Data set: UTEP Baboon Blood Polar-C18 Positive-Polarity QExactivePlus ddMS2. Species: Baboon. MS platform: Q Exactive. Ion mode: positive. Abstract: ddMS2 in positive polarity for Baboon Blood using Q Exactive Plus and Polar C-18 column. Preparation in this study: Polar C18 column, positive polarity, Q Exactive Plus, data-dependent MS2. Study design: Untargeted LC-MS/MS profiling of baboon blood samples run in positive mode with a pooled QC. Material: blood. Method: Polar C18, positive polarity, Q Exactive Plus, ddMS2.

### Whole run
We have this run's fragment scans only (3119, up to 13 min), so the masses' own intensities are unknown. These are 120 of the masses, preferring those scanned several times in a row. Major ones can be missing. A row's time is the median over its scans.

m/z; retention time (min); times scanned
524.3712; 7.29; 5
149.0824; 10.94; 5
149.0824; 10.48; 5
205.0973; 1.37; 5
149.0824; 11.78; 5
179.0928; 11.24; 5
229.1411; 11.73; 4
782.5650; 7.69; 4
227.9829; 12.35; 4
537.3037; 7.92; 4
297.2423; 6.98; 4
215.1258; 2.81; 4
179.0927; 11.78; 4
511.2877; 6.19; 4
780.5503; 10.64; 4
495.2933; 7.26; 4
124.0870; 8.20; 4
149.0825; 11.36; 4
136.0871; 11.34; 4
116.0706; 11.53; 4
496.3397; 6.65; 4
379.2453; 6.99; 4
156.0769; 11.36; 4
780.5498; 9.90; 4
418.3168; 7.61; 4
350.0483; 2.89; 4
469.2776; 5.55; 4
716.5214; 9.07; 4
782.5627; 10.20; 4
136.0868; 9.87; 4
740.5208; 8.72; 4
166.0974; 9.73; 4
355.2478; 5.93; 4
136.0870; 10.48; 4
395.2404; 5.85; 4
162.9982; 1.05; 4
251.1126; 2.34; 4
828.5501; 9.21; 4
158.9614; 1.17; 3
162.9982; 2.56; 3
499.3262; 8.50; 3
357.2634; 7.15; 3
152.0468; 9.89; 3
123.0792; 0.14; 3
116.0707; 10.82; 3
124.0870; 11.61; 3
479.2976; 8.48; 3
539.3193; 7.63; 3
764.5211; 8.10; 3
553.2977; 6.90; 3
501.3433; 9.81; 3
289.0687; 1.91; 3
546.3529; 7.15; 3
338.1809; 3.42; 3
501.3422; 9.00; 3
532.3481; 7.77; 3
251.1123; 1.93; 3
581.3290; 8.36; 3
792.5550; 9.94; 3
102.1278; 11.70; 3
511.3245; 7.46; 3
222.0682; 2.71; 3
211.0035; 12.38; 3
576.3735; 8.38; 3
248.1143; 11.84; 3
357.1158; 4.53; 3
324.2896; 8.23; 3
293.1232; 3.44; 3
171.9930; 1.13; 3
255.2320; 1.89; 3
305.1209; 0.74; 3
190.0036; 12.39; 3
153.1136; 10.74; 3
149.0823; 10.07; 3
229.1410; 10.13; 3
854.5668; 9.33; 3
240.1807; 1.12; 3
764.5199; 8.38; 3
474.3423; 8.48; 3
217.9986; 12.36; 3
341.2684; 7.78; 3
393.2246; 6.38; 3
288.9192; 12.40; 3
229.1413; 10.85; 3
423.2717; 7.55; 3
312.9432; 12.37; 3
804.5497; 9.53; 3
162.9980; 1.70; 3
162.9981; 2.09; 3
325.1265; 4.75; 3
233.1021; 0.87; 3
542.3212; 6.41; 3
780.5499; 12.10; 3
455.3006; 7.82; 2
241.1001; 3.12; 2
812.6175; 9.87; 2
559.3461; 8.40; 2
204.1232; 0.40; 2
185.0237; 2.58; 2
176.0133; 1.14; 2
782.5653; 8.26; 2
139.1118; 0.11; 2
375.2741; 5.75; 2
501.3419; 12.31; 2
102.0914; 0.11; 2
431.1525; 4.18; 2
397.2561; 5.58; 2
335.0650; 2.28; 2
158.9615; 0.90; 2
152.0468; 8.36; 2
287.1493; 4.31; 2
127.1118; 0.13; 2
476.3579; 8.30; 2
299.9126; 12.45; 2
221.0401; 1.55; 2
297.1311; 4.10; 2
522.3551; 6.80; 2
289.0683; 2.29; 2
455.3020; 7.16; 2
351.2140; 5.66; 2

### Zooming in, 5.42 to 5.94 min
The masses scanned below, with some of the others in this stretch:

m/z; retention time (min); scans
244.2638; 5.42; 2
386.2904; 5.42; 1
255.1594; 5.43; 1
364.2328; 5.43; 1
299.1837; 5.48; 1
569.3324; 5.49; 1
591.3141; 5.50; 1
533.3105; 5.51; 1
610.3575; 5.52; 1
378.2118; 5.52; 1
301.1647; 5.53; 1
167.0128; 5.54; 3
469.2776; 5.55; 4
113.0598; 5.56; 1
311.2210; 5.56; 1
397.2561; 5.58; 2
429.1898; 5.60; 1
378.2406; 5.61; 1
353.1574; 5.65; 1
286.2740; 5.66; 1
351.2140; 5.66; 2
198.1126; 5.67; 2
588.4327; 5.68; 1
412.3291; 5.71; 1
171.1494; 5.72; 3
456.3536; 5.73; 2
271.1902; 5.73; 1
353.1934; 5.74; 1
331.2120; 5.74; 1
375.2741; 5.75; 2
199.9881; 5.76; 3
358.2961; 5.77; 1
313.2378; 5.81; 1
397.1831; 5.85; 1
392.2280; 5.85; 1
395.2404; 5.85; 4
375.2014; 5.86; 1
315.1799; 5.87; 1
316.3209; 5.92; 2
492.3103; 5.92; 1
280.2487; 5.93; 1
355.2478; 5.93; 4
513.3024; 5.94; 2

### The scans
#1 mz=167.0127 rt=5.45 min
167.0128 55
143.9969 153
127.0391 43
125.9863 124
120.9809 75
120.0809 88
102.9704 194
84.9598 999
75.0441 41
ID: Reads as inorganic or metal-containing ion. Confidence 0.80.

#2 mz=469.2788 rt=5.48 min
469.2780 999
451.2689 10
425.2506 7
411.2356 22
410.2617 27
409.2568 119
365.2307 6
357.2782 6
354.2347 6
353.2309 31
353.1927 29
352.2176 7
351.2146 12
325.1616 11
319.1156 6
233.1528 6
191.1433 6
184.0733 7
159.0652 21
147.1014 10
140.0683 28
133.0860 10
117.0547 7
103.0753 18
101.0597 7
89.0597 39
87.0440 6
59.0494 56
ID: Ion C23H42NaO8+, likely [M+Na]+ of C23H42O8; structure open. Confidence 0.87.
Assigned peaks:
59.0494 = C3H7O+
87.0440 = C4H7O2+
89.0597 = C4H9O2+
101.0597 = C5H9O2+
103.0753 = C5H11O2+
117.0547 = C5H9O3+
133.0860 = C6H13O3+
147.1014 = C7H15O3+
159.0652 = C7H11O4+
191.1433 = C13H19O+
233.1528 = C15H21O2+
325.1616 = C15H26NaO6+
351.2146 = C18H32NaO5+
353.1927 = C17H30NaO6+
365.2307 = C19H34NaO5+
409.2568 = C21H38NaO6+ loss of C2H4O2
411.2356 = C20H36NaO7+ loss of C3H6O
425.2506 = C21H38NaO7+ loss of C2H4O
469.2780 = C23H42NaO8+ precursor

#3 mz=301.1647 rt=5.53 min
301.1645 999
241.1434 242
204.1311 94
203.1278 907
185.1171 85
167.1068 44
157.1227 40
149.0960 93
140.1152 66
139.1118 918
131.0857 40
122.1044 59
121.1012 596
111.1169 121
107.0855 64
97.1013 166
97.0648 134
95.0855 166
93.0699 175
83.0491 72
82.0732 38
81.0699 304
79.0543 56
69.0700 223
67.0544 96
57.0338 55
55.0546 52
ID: Neutral losses: C2H4O2 to 241.1434, C6H10O5 to 139.1118, C6H12O6 to 121.1012. Formula candidates: C15H25O6+, score 0.76. Under C15H25O6+: fragments: 241.1434 C13H21O4+, 203.1278 C10H19O4+, 185.1171 C10H17O3+, 167.1068 C10H15O2+, 157.1227 C9H17O2+, 149.0960 C10H13O+, 139.1118 C9H15O+, 131.0857 C10H11+, 121.1012 C9H13+, 111.1169 C8H15+, 107.0855 C8H11+, 97.1013 C7H13+, 97.0648 C6H9O+, 95.0855 C7H11+, 93.0699 C7H9+, 83.0491 C5H7O+, 81.0699 C6H9+, 79.0543 C6H7+, 69.0700 C5H9+, 67.0544 C5H7+, 57.0338 C3H5O+, 55.0546 C4H7+.

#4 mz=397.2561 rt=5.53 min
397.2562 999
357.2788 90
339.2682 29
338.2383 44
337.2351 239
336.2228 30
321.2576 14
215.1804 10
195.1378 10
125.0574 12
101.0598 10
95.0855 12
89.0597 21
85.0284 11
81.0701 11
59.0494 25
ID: Ion C20H38NaO6+, likely [M+Na]+ of C20H38O6; structure open. Confidence 0.89.
Assigned peaks:
59.0494 = C3H7O+
81.0701 = C6H9+
85.0284 = C4H5O2+
89.0597 = C4H9O2+
95.0855 = C7H11+
101.0598 = C5H9O2+
125.0574 = C5H10NaO2+
195.1378 = C12H19O2+
215.1804 = C16H23+
337.2351 = C18H34NaO4+ loss of C2H4O2
397.2562 = C20H38NaO6+ precursor

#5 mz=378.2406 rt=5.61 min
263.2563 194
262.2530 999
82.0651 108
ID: The ion is C18H37NO5P+. Some main peaks are unassigned, so the spectrum may be mixed.

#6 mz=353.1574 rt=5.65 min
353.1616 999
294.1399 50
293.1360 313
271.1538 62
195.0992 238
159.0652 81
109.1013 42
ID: Ion C16H26NaO7+, likely [M+Na]+ of C16H26O7; structure open. Confidence 0.99. Likely class: Glycerolipids.
Assigned peaks:
109.1013 = C8H13+
159.0652 = C7H11O4+
195.0992 = C9H16NaO3+
271.1538 = C14H23O5+ loss of C2H3NaO2
293.1360 = C14H22NaO5+ loss of C2H4O2

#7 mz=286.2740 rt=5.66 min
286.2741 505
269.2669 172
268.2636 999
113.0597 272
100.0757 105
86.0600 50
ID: Ion C17H36NO2+, likely [M+H]+ of C17H35NO2; structure open. Confidence 0.93.
Assigned peaks:
86.0600 = C4H8NO+
100.0757 = C5H10NO+
113.0597 = C6H9O2+
268.2636 = C17H34NO+ loss of H2O
286.2741 = C17H36NO2+ precursor

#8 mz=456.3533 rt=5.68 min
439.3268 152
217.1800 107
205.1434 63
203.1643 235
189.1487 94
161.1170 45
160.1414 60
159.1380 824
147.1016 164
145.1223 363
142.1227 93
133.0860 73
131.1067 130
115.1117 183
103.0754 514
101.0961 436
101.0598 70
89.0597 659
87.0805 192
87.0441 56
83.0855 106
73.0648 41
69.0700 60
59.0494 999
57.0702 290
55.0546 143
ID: Ion C22H50NO8+, likely [M+NH4]+ of C22H46O8; structure open. Confidence 0.97.
Assigned peaks:
55.0546 = C4H7+
57.0702 = C4H9+
59.0494 = C3H7O+
69.0700 = C5H9+
73.0648 = C4H9O+
83.0855 = C6H11+
87.0441 = C4H7O2+
87.0805 = C5H11O+
89.0597 = C4H9O2+
101.0598 = C5H9O2+
101.0961 = C6H13O+
103.0754 = C5H11O2+
115.1117 = C7H15O+
131.1067 = C7H15O2+
133.0860 = C6H13O3+
145.1223 = C8H17O2+
147.1016 = C7H15O3+
159.1380 = C9H19O2+
161.1170 = C8H17O3+
189.1487 = C10H21O3+
203.1643 = C11H23O3+
205.1434 = C10H21O4+
217.1800 = C12H25O3+
439.3268 = C22H47O8+ loss of NH3

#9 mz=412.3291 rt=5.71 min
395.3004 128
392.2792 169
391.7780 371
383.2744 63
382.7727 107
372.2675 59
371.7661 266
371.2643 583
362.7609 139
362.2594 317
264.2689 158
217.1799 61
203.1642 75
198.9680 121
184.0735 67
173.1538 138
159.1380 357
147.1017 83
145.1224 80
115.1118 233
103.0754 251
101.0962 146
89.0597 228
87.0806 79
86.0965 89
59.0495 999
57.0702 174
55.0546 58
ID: Fragments with one fitting formula: 173.1538 C10H21O2+, 159.1380 C9H19O2+, 147.1017 C7H15O3+, 145.1224 C8H17O2+, 115.1118 C7H15O+, 103.0754 C5H11O2+, 101.0962 C6H13O+, 89.0597 C4H9O2+, 87.0806 C5H11O+, 86.0965 C5H12N+, 59.0495 C3H7O+, 57.0702 C4H9+, 55.0546 C4H7+. Possible markers: 89.0597 (polyethylene glycol unit).

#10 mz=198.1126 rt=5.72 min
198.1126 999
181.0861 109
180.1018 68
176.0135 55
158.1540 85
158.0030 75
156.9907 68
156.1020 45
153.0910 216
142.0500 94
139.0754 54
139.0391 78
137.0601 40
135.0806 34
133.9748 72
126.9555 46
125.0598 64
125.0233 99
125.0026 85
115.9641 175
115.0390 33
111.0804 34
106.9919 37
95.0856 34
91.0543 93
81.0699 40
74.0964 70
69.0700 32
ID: Tentative composition C10H16NO3+. Confidence 0.76.
Assigned peaks:
69.0700 = C5H9+
74.0964 = C4H12N+
81.0699 = C6H9+
91.0543 = C7H7+
95.0856 = C7H11+
111.0804 = C7H11O+ loss of C3H5NO2
115.0390 = C5H7O3+ loss of C5H9N
125.0233 = C6H5O3+ loss of C4H11N
125.0598 = C7H9O2+ loss of C3H7NO
135.0806 = C9H11O+ loss of CH5NO2
137.0601 = C8H9O2+ loss of C2H7NO
139.0391 = C7H7O3+ loss of C3H9N
139.0754 = C8H11O2+ loss of C2H5NO
142.0500 = C6H8NO3+ loss of C4H8
153.0910 = C9H13O2+ loss of CH3NO
156.1020 = C8H14NO2+ loss of C2H2O
180.1018 = C10H14NO2+ loss of H2O
181.0861 = C10H13O3+ loss of NH3
198.1126 = C10H16NO3+ precursor

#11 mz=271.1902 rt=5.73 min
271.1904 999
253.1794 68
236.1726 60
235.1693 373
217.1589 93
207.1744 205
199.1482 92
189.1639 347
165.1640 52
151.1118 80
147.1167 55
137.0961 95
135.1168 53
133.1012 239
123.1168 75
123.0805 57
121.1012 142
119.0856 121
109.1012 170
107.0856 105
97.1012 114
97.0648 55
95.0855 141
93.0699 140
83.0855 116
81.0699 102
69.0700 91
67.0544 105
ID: The ion is C15H27O4+. Confidence 1.00.
Assigned peaks:
67.0544 = C5H7+
69.0700 = C5H9+
81.0699 = C6H9+
83.0855 = C6H11+
93.0699 = C7H9+
95.0855 = C7H11+
97.0648 = C6H9O+
97.1012 = C7H13+
107.0856 = C8H11+
109.1012 = C8H13+
119.0856 = C9H11+
121.1012 = C9H13+
123.0805 = C8H11O+
123.1168 = C9H15+
133.1012 = C10H13+
135.1168 = C10H15+
137.0961 = C9H13O+
147.1167 = C11H15+
151.1118 = C10H15O+
165.1640 = C12H21+
189.1639 = C14H21+
199.1482 = C15H19+
207.1744 = C14H23O+ loss of CH2O2 + H2O
217.1589 = C15H21O+ loss of 3 H2O
235.1693 = C15H23O2+ loss of 2 H2O
253.1794 = C15H25O3+ loss of H2O
271.1904 = C15H27O4+ precursor

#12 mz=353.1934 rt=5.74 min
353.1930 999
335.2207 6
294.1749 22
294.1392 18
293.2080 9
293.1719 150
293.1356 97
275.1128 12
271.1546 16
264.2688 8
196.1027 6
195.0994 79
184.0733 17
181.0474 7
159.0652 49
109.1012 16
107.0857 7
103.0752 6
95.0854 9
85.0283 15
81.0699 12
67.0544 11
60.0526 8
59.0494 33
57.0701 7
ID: Tentative composition C17H30NaO6+. Possibly formed in the source. Confidence 0.84.
Assigned peaks:
57.0701 = C4H9+
59.0494 = C3H7O+
67.0544 = C5H7+
81.0699 = C6H9+
85.0283 = C4H5O2+
95.0854 = C7H11+
103.0752 = C5H11O2+
107.0857 = C8H11+
109.1012 = C8H13+
159.0652 = C7H11O4+
181.0474 = C7H10NaO4+
195.0994 = C9H16NaO3+
271.1546 = C14H23O5+ loss of C3H7NaO
293.1356 = C14H22NaO5+ loss of C3H8O
293.1719 = C15H26NaO4+ loss of C2H4O2
353.1930 = C17H30NaO6+ precursor

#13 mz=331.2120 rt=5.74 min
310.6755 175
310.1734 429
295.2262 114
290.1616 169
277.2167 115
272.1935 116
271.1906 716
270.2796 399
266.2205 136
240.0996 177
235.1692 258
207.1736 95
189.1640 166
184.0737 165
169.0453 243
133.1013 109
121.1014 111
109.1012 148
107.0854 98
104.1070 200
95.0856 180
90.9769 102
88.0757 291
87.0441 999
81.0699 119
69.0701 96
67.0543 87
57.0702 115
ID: Neutral losses: C2H4O2 to 271.1906. Fragments with one fitting formula: 121.1014 C9H13+, 109.1012 C8H13+, 107.0854 C8H11+, 104.1070 C5H14NO+, 95.0856 C7H11+, 88.0757 C4H10NO+, 87.0441 C4H7O2+, 81.0699 C6H9+, 69.0701 C5H9+, 67.0543 C5H7+, 57.0702 C4H9+. Possible markers: 104.1070 (choline).

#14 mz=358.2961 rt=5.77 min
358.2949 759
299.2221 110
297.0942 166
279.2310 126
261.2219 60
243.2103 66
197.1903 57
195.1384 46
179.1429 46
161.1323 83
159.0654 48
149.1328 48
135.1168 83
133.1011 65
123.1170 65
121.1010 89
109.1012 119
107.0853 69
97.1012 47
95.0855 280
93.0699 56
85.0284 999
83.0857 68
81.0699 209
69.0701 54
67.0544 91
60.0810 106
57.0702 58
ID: Fragments are those of a acylcarnitine. Mass fits CAR 13:0, C20H39NO4, as [M+H]+. Branching and the place of the chain on the backbone are not determined.
Assigned peaks:
57.0702 = C4H9+
60.0810 = C3H10N+
67.0544 = C5H7+
69.0701 = C5H9+
81.0699 = C6H9+
83.0857 = C6H11+
85.0284 = C4H5O2+
93.0699 = C7H9+
95.0855 = C7H11+
97.1012 = C7H13+
107.0853 = C8H11+
109.1012 = C8H13+
121.1010 = C9H13+
123.1170 = C9H15+
133.1011 = C10H13+
135.1168 = C10H15+
149.1328 = C11H17+
159.0654 = C7H11O4+
161.1323 = C12H17+
179.1429 = C12H19O+
195.1384 = C12H19O2+
197.1903 = C13H25O+
243.2103 = C18H27+
261.2219 = C18H29O+
279.2310 = C18H31O2+
299.2221 = C17H31O4+ loss of C3H9N
358.2949 = C20H40NO4+ precursor

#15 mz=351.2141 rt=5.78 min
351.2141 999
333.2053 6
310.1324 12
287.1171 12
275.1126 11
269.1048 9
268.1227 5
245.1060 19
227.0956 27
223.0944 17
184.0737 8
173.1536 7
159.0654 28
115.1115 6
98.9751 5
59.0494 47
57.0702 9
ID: Tentative composition C18H32NaO5+. A better scan would help confirm this. Confidence 0.81.
Assigned peaks:
57.0702 = C4H9+
59.0494 = C3H7O+
115.1115 = C7H15O+
159.0654 = C7H11O4+
173.1536 = C10H21O2+
223.0944 = C10H16NaO4+
351.2141 = C18H32NaO5+ precursor

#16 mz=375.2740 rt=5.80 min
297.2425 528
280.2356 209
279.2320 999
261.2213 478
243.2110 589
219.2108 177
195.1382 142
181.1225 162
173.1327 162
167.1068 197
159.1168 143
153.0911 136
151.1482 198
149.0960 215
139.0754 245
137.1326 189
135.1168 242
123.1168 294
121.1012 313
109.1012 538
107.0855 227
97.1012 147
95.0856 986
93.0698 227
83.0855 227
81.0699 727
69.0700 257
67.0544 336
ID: Ion C20H39O6+, likely [M+H]+ of C20H38O6; structure open. Confidence 0.99.
Assigned peaks:
67.0544 = C5H7+
69.0700 = C5H9+
81.0699 = C6H9+
83.0855 = C6H11+
93.0698 = C7H9+
95.0856 = C7H11+
97.1012 = C7H13+
107.0855 = C8H11+
109.1012 = C8H13+
121.1012 = C9H13+
123.1168 = C9H15+
135.1168 = C10H15+
137.1326 = C10H17+
139.0754 = C8H11O2+
149.0960 = C10H13O+
151.1482 = C11H19+
153.0911 = C9H13O2+
159.1168 = C12H15+
167.1068 = C10H15O2+
173.1327 = C13H17+
181.1225 = C11H17O2+
195.1382 = C12H19O2+
243.2110 = C18H27+
261.2213 = C18H29O+
279.2320 = C18H31O2+
297.2425 = C18H33O3+ loss of C2H6O3

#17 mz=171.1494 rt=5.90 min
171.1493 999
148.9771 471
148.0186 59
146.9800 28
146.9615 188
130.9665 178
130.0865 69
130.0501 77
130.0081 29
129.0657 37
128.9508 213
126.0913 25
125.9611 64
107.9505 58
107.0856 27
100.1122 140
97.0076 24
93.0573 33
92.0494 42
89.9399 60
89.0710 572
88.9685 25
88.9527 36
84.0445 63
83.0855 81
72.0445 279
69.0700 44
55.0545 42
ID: Ion C9H19N2O+, likely [M+H]+ of C9H18N2O; structure open.

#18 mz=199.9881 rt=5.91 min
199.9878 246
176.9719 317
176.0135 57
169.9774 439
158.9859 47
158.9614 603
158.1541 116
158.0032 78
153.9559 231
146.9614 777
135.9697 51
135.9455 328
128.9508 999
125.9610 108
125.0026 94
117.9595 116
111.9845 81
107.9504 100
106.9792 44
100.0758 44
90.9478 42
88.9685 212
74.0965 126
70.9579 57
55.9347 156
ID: Likely iron adduct ion: FeC5H8N2O3+. Confidence 0.93.

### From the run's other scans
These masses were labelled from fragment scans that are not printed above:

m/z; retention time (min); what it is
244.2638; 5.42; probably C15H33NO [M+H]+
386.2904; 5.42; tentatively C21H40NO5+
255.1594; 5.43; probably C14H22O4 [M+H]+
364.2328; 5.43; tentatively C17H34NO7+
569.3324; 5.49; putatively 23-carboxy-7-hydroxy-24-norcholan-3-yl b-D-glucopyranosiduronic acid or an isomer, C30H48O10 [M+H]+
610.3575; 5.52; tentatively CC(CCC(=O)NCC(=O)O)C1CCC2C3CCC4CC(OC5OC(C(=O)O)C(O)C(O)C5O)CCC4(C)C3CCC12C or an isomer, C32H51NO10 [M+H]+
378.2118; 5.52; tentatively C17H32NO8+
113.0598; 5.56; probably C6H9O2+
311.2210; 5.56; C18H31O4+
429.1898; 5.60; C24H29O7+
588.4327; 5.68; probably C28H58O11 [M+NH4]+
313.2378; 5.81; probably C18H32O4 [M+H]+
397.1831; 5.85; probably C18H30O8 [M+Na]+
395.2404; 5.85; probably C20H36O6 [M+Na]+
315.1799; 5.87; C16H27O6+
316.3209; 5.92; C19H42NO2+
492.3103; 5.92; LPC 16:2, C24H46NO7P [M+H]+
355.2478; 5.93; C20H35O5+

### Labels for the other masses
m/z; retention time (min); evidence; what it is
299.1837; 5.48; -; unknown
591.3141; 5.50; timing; probably [M+Na]+ of the molecule that gives 569.3324 (C30H48O10)
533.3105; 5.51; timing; probably [M+H-2H2O]+ of the molecule that gives 569.3324 (C30H48O10)
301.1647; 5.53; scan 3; unknown
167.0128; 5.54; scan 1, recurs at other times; probably an inorganic or metal-containing ion (perhaps background, or a peak's tail)
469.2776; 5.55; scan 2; probably C23H42O8 [M+Na]+
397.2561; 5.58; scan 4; probably C20H38O6 [M+Na]+
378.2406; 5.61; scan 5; probably C18H37NO5P+ (the spectrum may be mixed)
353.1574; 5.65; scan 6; probably C16H26O7 [M+Na]+
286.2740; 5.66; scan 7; probably C17H35NO2 [M+H]+
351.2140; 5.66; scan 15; tentatively C18H32NaO5+
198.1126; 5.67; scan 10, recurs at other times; tentatively C10H16NO3+ (perhaps background, or a peak's tail)
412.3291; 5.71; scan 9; unknown
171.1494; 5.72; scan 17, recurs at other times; probably C9H18N2O [M+H]+ (perhaps background, or a peak's tail)
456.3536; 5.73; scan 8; probably C22H46O8 [M+NH4]+
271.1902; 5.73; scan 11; C15H27O4+
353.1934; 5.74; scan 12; tentatively C17H30NaO6+
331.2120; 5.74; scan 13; unknown
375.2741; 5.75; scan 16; probably C20H38O6 [M+H]+
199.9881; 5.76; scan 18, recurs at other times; probably an iron adduct ion (perhaps background, or a peak's tail)
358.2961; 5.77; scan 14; CAR 13:0, C20H39NO4 [M+H]+
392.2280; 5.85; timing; probably [M+NH4]+ of the molecule that gives 397.1831 (C18H30O8)
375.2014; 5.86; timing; probably [M+H]+ of the molecule that gives 397.1831 (C18H30O8)
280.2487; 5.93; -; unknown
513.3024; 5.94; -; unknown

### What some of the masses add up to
- At 5.49 min, 3 masses probably come from one molecule, putatively 23-carboxy-7-hydroxy-24-norcholan-3-yl b-D-glucopyranosiduronic acid or an isomer (C30H48O10): 569.3324 [M+H]+, 591.3141 [M+Na]+ and 533.3105 [M+H-2H2O]+.
- At 5.85 min, 3 masses probably come from one molecule, C18H30O8: 397.1831 [M+Na]+, 375.2014 [M+H]+ and 392.2280 [M+NH4]+.